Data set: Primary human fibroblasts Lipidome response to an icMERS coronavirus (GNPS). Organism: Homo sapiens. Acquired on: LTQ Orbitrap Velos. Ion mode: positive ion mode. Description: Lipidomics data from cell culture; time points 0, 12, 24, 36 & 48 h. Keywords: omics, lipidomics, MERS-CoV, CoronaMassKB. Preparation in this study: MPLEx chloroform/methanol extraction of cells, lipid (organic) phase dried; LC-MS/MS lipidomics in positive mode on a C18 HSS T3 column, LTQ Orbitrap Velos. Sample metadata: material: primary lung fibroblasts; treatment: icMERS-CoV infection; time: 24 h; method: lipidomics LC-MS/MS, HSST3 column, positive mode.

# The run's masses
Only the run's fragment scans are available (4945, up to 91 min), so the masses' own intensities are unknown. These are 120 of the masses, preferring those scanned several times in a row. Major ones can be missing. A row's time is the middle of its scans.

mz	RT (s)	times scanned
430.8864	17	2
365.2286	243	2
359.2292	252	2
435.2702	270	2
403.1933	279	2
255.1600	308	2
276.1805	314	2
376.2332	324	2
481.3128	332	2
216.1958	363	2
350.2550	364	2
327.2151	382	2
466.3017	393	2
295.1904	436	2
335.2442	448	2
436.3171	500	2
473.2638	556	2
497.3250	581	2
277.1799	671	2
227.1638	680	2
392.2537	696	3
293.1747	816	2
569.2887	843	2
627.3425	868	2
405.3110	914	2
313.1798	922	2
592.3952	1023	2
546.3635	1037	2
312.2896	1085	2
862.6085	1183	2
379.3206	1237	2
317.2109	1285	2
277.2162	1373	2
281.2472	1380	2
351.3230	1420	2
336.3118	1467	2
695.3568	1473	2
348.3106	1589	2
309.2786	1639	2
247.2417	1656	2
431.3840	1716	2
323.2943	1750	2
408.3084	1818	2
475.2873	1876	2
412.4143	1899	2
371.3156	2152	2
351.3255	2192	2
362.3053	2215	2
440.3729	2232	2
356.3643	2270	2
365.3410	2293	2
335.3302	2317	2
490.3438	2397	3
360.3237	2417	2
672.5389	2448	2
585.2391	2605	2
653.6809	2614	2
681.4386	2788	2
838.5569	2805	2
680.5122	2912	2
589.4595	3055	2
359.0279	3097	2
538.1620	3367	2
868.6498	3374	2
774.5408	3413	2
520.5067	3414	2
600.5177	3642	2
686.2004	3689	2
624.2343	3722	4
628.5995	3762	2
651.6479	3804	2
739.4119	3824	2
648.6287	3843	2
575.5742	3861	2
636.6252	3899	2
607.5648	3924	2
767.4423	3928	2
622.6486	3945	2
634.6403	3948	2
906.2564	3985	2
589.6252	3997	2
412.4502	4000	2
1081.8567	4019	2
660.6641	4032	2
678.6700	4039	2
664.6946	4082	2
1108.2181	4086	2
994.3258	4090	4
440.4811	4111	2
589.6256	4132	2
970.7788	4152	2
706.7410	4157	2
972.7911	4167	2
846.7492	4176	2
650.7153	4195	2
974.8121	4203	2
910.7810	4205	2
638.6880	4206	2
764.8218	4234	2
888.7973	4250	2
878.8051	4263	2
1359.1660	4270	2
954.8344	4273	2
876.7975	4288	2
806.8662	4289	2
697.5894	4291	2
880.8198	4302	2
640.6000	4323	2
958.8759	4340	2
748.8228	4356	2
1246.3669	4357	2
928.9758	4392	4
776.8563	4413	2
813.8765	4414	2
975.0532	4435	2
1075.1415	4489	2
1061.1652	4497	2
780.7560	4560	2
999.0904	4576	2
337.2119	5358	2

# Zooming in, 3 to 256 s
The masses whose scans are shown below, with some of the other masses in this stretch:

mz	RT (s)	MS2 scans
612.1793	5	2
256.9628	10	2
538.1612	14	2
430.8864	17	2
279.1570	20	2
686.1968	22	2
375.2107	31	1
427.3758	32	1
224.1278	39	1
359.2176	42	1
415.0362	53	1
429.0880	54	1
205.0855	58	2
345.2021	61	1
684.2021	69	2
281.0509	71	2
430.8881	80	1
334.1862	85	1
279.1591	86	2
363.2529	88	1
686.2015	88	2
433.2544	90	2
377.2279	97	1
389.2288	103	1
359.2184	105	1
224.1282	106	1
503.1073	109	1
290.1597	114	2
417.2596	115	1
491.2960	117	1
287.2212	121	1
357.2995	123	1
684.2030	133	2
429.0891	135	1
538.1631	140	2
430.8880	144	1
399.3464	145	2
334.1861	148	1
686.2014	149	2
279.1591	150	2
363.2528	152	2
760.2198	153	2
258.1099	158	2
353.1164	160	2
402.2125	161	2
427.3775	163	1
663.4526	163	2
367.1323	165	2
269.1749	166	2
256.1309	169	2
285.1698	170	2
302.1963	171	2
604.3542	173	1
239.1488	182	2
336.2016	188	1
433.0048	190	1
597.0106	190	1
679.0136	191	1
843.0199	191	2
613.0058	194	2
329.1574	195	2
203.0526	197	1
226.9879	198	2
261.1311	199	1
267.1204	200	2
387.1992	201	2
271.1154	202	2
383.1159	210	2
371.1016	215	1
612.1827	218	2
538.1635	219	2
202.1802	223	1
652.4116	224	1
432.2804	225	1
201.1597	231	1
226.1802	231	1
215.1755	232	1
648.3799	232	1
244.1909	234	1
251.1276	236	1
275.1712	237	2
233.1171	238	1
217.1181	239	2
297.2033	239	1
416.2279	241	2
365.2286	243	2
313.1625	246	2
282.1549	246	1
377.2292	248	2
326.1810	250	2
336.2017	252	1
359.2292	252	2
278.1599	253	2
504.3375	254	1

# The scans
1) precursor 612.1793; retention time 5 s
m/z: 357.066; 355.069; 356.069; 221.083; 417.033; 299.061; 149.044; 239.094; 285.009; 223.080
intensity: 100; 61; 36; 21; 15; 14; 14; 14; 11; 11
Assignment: Reads as siloxane background ion. This scan alone may not settle the call.

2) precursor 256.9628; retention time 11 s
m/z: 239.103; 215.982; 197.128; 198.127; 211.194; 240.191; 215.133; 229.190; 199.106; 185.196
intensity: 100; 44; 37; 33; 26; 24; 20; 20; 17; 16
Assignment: Reads as inorganic or metal-containing ion. This scan alone may not settle the call.

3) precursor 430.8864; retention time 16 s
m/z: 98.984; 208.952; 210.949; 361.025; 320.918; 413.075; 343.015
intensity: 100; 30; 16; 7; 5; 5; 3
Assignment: Reads as inorganic or metal-containing ion.

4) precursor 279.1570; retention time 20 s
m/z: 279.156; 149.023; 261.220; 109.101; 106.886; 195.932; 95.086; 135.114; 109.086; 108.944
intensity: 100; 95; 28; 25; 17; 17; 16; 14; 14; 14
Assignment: Likely formula C16H22O4 ([M+H]+, ion C16H23O4+). Likely class: Benzene and substituted derivatives. This scan alone may not settle the call.
Fragment ions:
  95.086 C7H11+
  109.101 C8H13+
  149.023 C8H5O3+
  279.156 precursor
Candidates for C16H22O4 [M+H]+, with the chance of each:
  Dibutyl phthalate, CCCCOC(=O)c1ccccc1C(=O)OCCCC: 0.12
  Diisobutyl phthalate, CC(C)COC(=O)c1ccccc1C(=O)OCC(C)C: 0.03
  other: 0.85

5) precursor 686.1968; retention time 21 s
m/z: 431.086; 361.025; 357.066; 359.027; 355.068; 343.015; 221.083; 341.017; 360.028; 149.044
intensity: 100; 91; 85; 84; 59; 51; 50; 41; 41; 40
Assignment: Reads as siloxane background ion.

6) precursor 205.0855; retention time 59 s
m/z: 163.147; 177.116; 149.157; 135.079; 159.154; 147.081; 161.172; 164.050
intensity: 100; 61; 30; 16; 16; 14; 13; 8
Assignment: Best ion formula, uncertain: C12H13O3+. This scan alone may not settle the call. Some main peaks are unassigned, so the spectrum may be mixed.

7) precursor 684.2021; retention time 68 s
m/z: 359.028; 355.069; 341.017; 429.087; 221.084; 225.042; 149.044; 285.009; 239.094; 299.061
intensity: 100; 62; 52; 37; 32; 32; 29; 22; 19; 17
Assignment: Reads as siloxane background ion.

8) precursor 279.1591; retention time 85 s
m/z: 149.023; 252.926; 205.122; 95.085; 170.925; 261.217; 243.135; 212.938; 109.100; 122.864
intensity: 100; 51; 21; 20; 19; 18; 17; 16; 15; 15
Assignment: Likely formula C16H22O4 ([M+H]+, ion C16H23O4+). Likely class: Benzene and substituted derivatives.
Fragment ions:
  95.085 C7H11+
  109.100 C8H13+
  149.023 C8H5O3+
  205.122 C13H17O2+ loss of C3H6O2

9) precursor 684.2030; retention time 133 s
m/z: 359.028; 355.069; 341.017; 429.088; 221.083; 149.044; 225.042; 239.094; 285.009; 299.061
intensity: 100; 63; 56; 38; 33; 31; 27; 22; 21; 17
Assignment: Reads as siloxane background ion.

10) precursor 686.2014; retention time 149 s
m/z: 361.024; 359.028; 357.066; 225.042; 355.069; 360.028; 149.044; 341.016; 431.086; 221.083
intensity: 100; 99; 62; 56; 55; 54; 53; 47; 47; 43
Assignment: Reads as siloxane background ion.

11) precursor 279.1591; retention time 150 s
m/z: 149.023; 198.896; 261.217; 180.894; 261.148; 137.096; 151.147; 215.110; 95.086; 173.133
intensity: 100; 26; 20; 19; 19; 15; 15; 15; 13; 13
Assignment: Likely formula C16H22O4 ([M+H]+, ion C16H23O4+). Likely class: Benzene and substituted derivatives.
Fragment ions:
  95.086 C7H11+
  137.096 C9H13O+
  149.023 C8H5O3+
  151.147 C11H19+
  173.133 C13H17+
  261.148 C16H21O3+ loss of H2O
Candidates for C16H22O4 [M+H]+, with the chance of each:
  Dibutyl phthalate, CCCCOC(=O)c1ccccc1C(=O)OCCCC: 0.13
  other: 0.87

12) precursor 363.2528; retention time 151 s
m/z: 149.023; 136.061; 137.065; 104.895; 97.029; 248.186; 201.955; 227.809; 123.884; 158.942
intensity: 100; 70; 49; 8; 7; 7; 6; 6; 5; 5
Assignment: Likely formula C22H34O4 ([M+H]+, ion C22H35O4+). Some main peaks are unassigned, so the spectrum may be mixed.

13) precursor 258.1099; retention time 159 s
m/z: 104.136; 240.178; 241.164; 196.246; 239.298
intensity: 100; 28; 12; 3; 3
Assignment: Best ion formula, uncertain: C8H21NO6P+. This scan alone may not settle the call. Some main peaks are unassigned, so the spectrum may be mixed.

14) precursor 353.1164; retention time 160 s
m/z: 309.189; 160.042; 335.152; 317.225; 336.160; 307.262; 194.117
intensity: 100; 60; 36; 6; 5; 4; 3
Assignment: Composition C16H21N2O5S+; not identified further. This scan alone may not settle the call. Some main peaks are unassigned, so the spectrum may be mixed.

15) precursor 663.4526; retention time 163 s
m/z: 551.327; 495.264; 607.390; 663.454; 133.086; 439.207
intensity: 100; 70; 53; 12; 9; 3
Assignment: [M+H]+ of C42H63O4P; probably Tris(2,4-di-tert-butylphenyl)phosphate, CC(C)(C)c1ccc(OP(=O)(Oc2ccc(C(C)(C)C)cc2C(C)(C)C)Oc2ccc(C(C)(C)C)cc2C(C)(C)C)c(C(C)(C)C)c1 or a near isomer. Likely class: Organic phosphoric acids and derivatives.
Fragment ions:
  495.264 C30H40O4P+
  551.327 C34H48O4P+
  607.390 C38H56O4P+ loss of C4H8
  663.454 precursor
Candidates for C42H63O4P [M+H]+, with the chance of each:
  Tris(2,4-di-tert-butylphenyl)phosphate, CC(C)(C)c1ccc(OP(=O)(Oc2ccc(C(C)(C)C)cc2C(C)(C)C)Oc2ccc(C(C)(C)C)cc2C(C)(C)C)c(C(C)(C)C)c1: 0.39
  tris(3,5-ditert-butylphenyl) phosphate, CC(C)(C)c1cc(OP(=O)(Oc2cc(C(C)(C)C)cc(C(C)(C)C)c2)Oc2cc(C(C)(C)C)cc(C(C)(C)C)c2)cc(C(C)(C)C)c1: 0.04
  other: 0.57

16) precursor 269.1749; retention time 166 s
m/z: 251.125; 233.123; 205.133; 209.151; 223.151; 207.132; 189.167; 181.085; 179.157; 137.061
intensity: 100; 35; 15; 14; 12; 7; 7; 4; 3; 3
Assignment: Composition C15H25O4+; not identified further. This scan alone may not settle the call. Some main peaks are unassigned, so the spectrum may be mixed.

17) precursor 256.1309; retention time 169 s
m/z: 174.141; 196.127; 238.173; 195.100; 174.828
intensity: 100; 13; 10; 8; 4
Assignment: Candidate ion formulas, none certain: C16H18NO2+, score 0.25. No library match.

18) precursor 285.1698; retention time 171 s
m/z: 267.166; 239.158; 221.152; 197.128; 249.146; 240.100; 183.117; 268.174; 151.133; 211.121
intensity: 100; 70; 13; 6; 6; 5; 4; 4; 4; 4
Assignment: Best ion formula, uncertain: C15H25O5+. This scan alone may not settle the call. Some main peaks are unassigned, so the spectrum may be mixed.

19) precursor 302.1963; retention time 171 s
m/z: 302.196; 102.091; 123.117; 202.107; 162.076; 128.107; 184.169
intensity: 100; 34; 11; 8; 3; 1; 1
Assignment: Tentatively CC1(C)CC(OC(=O)CCC(=O)O)CC(C)(C)N1CCO or a related isomer (C15H27NO5, [M+H]+).
Fragment ions:
  102.091 C5H12NO+
  123.117 C9H15+
  162.076 C6H12NO4+
  202.107 C9H16NO4+
  302.196 precursor

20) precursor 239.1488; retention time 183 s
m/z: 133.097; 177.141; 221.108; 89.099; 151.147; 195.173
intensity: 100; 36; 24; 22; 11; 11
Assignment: Composition C10H23O6+; not identified further. This scan alone may not settle the call. Some main peaks are unassigned, so the spectrum may be mixed.

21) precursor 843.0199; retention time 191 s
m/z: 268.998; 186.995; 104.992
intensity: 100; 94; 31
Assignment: Probably not a sample metabolite as such: salt cluster ion, C20H30O20Na11+.

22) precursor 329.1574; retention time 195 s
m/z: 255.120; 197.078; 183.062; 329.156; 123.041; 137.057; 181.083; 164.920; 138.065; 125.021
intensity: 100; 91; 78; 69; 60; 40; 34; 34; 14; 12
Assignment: Likely formula C14H26O7 ([M+Na]+, ion C14H26NaO7+).
Fragment ions:
  123.041 C5H8NaO2+
  125.021 C4H6NaO3+
  137.057 C6H10NaO2+
  181.083 C8H14NaO3+
  183.062 C7H12NaO4+
  197.078 C8H14NaO4+
  255.120 C11H20NaO5+ loss of C3H6O2
  329.156 precursor

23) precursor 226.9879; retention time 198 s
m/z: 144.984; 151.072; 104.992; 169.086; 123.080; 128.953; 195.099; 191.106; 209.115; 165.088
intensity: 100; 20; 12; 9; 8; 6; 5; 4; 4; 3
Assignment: Probably not a sample metabolite as such: salt cluster ion, C4H7O5Na4+.

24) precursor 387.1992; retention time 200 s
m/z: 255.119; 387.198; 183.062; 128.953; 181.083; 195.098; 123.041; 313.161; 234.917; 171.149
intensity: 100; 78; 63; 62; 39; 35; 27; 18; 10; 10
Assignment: Likely formula C17H32O8 ([M+Na]+, ion C17H32NaO8+).
Fragment ions:
  123.041 C5H8NaO2+
  181.083 C8H14NaO3+
  183.062 C7H12NaO4+
  195.098 C9H16NaO3+
  255.119 C11H20NaO5+
  313.161 C14H26NaO6+ loss of C3H6O2
  387.198 precursor

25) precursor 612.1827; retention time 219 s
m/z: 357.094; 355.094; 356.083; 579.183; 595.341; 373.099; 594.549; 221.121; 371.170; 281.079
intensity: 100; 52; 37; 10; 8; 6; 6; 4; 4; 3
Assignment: Candidate ion formulas, none certain: C34H30NO10+, score 0.09. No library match.

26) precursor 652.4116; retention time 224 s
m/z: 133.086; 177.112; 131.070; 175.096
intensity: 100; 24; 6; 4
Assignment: Likely HO-PEG14-OH, OCCOCCOCCOCCOCCOCCOCCOCCOCCOCCOCCOCCOCCOCCO (C28H58O15, [M+NH4]+). Likely class: Organooxygen compounds.
Fragment ions:
  131.070 C6H11O3+
  133.086 C6H13O3+ from *CCOCCOCCO
  177.112 C8H17O4+ from *CCOCCOCCOCCO
Candidates for C28H58O15 [M+NH4]+, with the chance of each:
  HO-PEG14-OH, OCCOCCOCCOCCOCCOCCOCCOCCOCCOCCOCCOCCOCCOCCO: 0.82
  other: 0.18

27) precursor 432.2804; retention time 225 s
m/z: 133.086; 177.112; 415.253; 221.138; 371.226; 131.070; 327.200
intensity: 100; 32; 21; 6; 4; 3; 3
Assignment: Likely Nonaethylene glycol, OCCOCCOCCOCCOCCOCCOCCOCCOCCO (C18H38O10, [M+NH4]+). Likely class: Organooxygen compounds.
Fragment ions:
  133.086 C6H13O3+ from *CCOCCOCCO
  177.112 C8H17O4+ from *CCOCCOCCOCCO
  221.138 C10H21O5+ from *CCOCCOCCOCCOCCO
  371.226 C16H35O9+ from *OCCOCCOCCOCCOCCOCCOCCOCCO
  415.253 C18H39O10+ loss of NH3
Candidates for C18H38O10 [M+NH4]+, with the chance of each:
  Nonaethylene glycol, OCCOCCOCCOCCOCCOCCOCCOCCOCCO: 0.77
  other: 0.23

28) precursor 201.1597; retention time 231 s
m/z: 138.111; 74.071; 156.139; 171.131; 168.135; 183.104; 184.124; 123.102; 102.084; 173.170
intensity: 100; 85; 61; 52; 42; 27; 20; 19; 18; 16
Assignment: Best ion formula, uncertain: C10H21N2O2+. This scan alone may not settle the call. Some main peaks are unassigned, so the spectrum may be mixed.

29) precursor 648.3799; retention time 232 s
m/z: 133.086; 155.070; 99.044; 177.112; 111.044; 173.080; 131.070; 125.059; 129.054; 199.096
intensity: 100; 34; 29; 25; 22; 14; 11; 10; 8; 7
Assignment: Likely formula C28H54O15 ([M+NH4]+, ion C28H58NO15+).
Fragment ions:
  99.044 C5H7O2+
  111.044 C6H7O2+
  125.059 C7H9O2+
  129.054 C6H9O3+
  131.070 C6H11O3+
  133.086 C6H13O3+
  155.070 C8H11O3+
  173.080 C8H13O4+
  177.112 C8H17O4+
  199.096 C10H15O4+

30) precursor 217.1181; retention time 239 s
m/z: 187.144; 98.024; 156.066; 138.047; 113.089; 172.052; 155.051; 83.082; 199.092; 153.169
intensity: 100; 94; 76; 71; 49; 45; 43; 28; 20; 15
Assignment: Composition C9H17N2O4+; not identified further. This scan alone may not settle the call. Some main peaks are unassigned, so the spectrum may be mixed.

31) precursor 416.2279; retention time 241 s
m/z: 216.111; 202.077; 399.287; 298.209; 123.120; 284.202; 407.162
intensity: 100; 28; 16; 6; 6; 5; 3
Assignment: Composition C20H34NO8+; not identified further. This scan alone may not settle the call. Some main peaks are unassigned, so the spectrum may be mixed.

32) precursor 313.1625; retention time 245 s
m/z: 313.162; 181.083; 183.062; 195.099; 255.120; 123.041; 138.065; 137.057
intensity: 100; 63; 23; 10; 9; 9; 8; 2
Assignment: Likely formula C14H26O6 ([M+Na]+, ion C14H26NaO6+).
Fragment ions:
  123.041 C5H8NaO2+
  181.083 C8H14NaO3+
  183.062 C7H12NaO4+
  195.099 C9H16NaO3+
  313.162 precursor

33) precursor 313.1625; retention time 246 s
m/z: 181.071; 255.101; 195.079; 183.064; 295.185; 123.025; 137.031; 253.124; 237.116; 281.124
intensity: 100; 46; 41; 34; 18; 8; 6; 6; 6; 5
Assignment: Likely formula C14H26O6 ([M+Na]+, ion C14H26NaO6+). This scan alone may not settle the call.
Fragment ions:
  181.071 C6H13O6+
  183.064 C7H12NaO4+

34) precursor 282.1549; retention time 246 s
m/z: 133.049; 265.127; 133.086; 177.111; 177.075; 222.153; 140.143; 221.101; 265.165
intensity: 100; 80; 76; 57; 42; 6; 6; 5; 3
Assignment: [M+NH4]+ of C11H20O7; best candidate, uncertain: 1,3,6,9,12,15-hexaoxacycloheptadecan-2-one, O=C1OCCOCCOCCOCCOCCO1. Likely class: Organic carbonic acids and derivatives.
Fragment ions:
  133.049 C5H9O4+
  133.086 C6H13O3+
  177.075 C7H13O5+
  177.111 C8H17O4+
  221.101 C9H17O6+ loss of C2H7NO
  265.127 C11H21O7+ loss of NH3
Candidates for C11H20O7 [M+NH4]+, with the chance of each:
  1,3,6,9,12,15-hexaoxacycloheptadecan-2-one, O=C1OCCOCCOCCOCCOCCO1: 0.69
  1,3,6,9,12,15-hexaoxacycloheptadecan-4-one, O=C1COCCOCCOCCOCCOCO1: 0.03
  other: 0.28

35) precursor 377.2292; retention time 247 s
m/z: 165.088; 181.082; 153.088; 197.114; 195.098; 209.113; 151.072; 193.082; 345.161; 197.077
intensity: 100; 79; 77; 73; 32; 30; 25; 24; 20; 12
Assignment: Best ion formula, uncertain: C22H33O5+. This spectrum alone may not be enough to confirm it.

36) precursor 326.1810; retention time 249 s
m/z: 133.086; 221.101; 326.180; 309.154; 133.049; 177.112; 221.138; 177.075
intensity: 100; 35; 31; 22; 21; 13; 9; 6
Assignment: [M+NH4]+ of C13H24O8; best candidate, uncertain: 1,3,6,9,12,15,18-heptaoxacycloicosan-2-one, O=C1OCCOCCOCCOCCOCCOCCO1.
Fragment ions:
  133.049 C5H9O4+
  133.086 C6H13O3+
  177.075 C7H13O5+
  177.112 C8H17O4+
  221.101 C9H17O6+
  221.138 C10H21O5+
  309.154 C13H25O8+ loss of NH3
  326.180 precursor
Candidates for C13H24O8 [M+NH4]+, with the chance of each:
  1,3,6,9,12,15,18-heptaoxacycloicosan-2-one, O=C1OCCOCCOCCOCCOCCOCCO1: 0.70
  1,4,7,10,13,16-hexaoxacyclooctadecane-2-carboxylic acid, O=C(O)C1COCCOCCOCCOCCOCCO1: 0.05
  other: 0.25

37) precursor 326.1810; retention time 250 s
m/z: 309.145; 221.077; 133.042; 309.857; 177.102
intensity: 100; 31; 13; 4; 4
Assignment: Composition C13H28NO8+; not identified further. This scan alone may not settle the call.

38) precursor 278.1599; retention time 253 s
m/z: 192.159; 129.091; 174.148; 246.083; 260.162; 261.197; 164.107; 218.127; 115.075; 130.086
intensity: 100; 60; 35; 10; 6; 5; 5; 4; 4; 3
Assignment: Losses from the precursor: C3H2O3 to 192.159. Candidate ion formulas, none certain: C12H24NO6+, score 0.17. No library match.

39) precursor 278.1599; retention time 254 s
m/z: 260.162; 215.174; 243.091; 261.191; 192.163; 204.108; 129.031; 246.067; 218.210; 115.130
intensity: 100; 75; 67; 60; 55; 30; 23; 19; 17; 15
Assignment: Formula: undetermined. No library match.

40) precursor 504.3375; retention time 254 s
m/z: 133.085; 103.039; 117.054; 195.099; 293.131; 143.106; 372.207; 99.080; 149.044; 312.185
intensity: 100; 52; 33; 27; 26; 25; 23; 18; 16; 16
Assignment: Likely formula C22H46O11 ([M+NH4]+, ion C22H50NO11+). Likely class: Organooxygen compounds. This scan alone may not settle the call.
Fragment ions:
  99.080 C6H11O+
  103.039 C4H7O3+
  117.054 C5H9O3+
  133.085 C6H13O3+
  143.106 C8H15O2+
  149.044 C5H9O5+
Candidates for C22H46O11 [M+NH4]+, with the chance of each:
  OCCOCCOCCOCCOCCCCOCCOCCOCCOCCOCCO: 0.04
  CCOCCOCCOCCOCCOCCOCCOCCOCCOCCOCCO: 0.04
  CCCCOC(O)COCCOCCOCCOCCOCCOCCOCCOCCO: 0.03
  other: 0.89

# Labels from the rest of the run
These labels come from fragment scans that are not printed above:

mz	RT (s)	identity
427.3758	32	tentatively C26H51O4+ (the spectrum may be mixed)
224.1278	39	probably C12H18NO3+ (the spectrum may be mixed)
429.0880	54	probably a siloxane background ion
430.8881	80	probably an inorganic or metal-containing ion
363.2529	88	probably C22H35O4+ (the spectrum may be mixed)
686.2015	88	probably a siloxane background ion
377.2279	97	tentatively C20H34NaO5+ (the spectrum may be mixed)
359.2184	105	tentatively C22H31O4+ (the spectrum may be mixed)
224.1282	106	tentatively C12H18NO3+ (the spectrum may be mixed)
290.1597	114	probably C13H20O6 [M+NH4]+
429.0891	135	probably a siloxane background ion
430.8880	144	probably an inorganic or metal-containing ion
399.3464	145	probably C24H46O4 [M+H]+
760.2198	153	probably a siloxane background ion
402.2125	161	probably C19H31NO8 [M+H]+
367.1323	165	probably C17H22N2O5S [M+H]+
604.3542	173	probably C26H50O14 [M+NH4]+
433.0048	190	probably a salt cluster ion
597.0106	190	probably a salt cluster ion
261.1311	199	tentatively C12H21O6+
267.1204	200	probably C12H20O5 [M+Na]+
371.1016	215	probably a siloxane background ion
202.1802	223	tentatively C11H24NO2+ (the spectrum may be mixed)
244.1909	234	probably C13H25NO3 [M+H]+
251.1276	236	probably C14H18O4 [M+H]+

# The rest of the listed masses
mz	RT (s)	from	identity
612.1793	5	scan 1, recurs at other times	probably a siloxane background ion (perhaps background, or a peak's tail)
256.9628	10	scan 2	probably an inorganic or metal-containing ion
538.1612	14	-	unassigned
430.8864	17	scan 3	probably an inorganic or metal-containing ion
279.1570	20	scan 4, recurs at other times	probably C16H22O4 [M+H]+ (perhaps background, or a peak's tail)
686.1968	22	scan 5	probably a siloxane background ion
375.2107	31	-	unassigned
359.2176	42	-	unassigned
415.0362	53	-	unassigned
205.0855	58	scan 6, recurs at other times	tentatively C12H13O3+ (the spectrum may be mixed) (perhaps background, or a peak's tail)
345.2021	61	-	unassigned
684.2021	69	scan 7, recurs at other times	probably a siloxane background ion (perhaps background, or a peak's tail)
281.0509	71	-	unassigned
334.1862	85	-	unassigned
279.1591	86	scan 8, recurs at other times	probably C16H22O4 [M+H]+ (perhaps background, or a peak's tail)
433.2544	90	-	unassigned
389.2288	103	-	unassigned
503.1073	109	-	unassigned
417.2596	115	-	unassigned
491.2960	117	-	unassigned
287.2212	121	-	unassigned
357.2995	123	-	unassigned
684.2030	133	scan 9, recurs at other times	probably a siloxane background ion (perhaps background, or a peak's tail)
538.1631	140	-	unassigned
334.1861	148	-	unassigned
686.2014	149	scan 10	probably a siloxane background ion
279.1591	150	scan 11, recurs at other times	probably C16H22O4 [M+H]+ (perhaps background, or a peak's tail)
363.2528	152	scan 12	probably C22H34O4 [M+H]+ (the spectrum may be mixed)
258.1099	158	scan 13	tentatively C8H21NO6P+ (the spectrum may be mixed)
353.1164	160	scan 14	probably C16H21N2O5S+ (the spectrum may be mixed)
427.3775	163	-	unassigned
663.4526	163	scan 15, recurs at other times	likely Tris(2,4-di-tert-butylphenyl)phosphate or an isomer, C42H63O4P [M+H]+, usually a lab contaminant (perhaps background, or a peak's tail)
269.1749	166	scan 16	probably C15H25O4+ (the spectrum may be mixed)
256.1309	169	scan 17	unassigned
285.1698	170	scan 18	tentatively C15H25O5+ (the spectrum may be mixed)
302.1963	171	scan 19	tentatively CC1(C)CC(OC(=O)CCC(=O)O)CC(C)(C)N1CCO or an isomer, C15H27NO5 [M+H]+, usually a lab contaminant
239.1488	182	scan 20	probably C10H23O6+ (the spectrum may be mixed)
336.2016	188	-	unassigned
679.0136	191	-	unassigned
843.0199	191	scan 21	probably a salt cluster ion
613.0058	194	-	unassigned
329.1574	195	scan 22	probably C14H26O7 [M+Na]+
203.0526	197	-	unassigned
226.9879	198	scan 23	probably a salt cluster ion
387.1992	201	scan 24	probably C17H32O8 [M+Na]+
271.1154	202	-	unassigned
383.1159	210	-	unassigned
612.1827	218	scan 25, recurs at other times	unassigned (perhaps background, or a peak's tail)
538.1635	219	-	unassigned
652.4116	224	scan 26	likely HO-PEG14-OH, C28H58O15 [M+NH4]+, usually a lab contaminant
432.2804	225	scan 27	likely Nonaethylene glycol, C18H38O10 [M+NH4]+, usually a lab contaminant
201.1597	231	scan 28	tentatively C10H21N2O2+ (the spectrum may be mixed)
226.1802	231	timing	probably [M+H-H2O]+ of the molecule that gives 244.1909 (C13H25NO3)
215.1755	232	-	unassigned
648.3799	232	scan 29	probably C28H54O15 [M+NH4]+
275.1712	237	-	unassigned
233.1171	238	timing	probably [M+H-H2O]+ of the molecule that gives 251.1276 (C14H18O4)
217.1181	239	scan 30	probably C9H17N2O4+ (the spectrum may be mixed)
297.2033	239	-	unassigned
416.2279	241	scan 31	probably C20H34NO8+ (the spectrum may be mixed)
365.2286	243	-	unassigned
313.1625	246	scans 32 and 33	probably C14H26O6 [M+Na]+
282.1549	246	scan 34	tentatively 1,3,6,9,12,15-hexaoxacycloheptadecan-2-one, C11H20O7 [M+NH4]+, usually a lab contaminant
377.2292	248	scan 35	tentatively C22H33O5+
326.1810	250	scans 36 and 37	tentatively 1,3,6,9,12,15,18-heptaoxacycloicosan-2-one, C13H24O8 [M+NH4]+, usually a lab contaminant
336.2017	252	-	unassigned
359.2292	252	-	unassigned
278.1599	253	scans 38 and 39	unassigned
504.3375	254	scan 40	probably C22H46O11 [M+NH4]+

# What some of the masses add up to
- At 234 s, 2 masses probably come from one molecule, C13H25NO3: 244.1909 [M+H]+ and 226.1802 [M+H-H2O]+.
- At 236 s, 2 masses probably come from one molecule, C14H18O4: 251.1276 [M+H]+ and 233.1171 [M+H-H2O]+.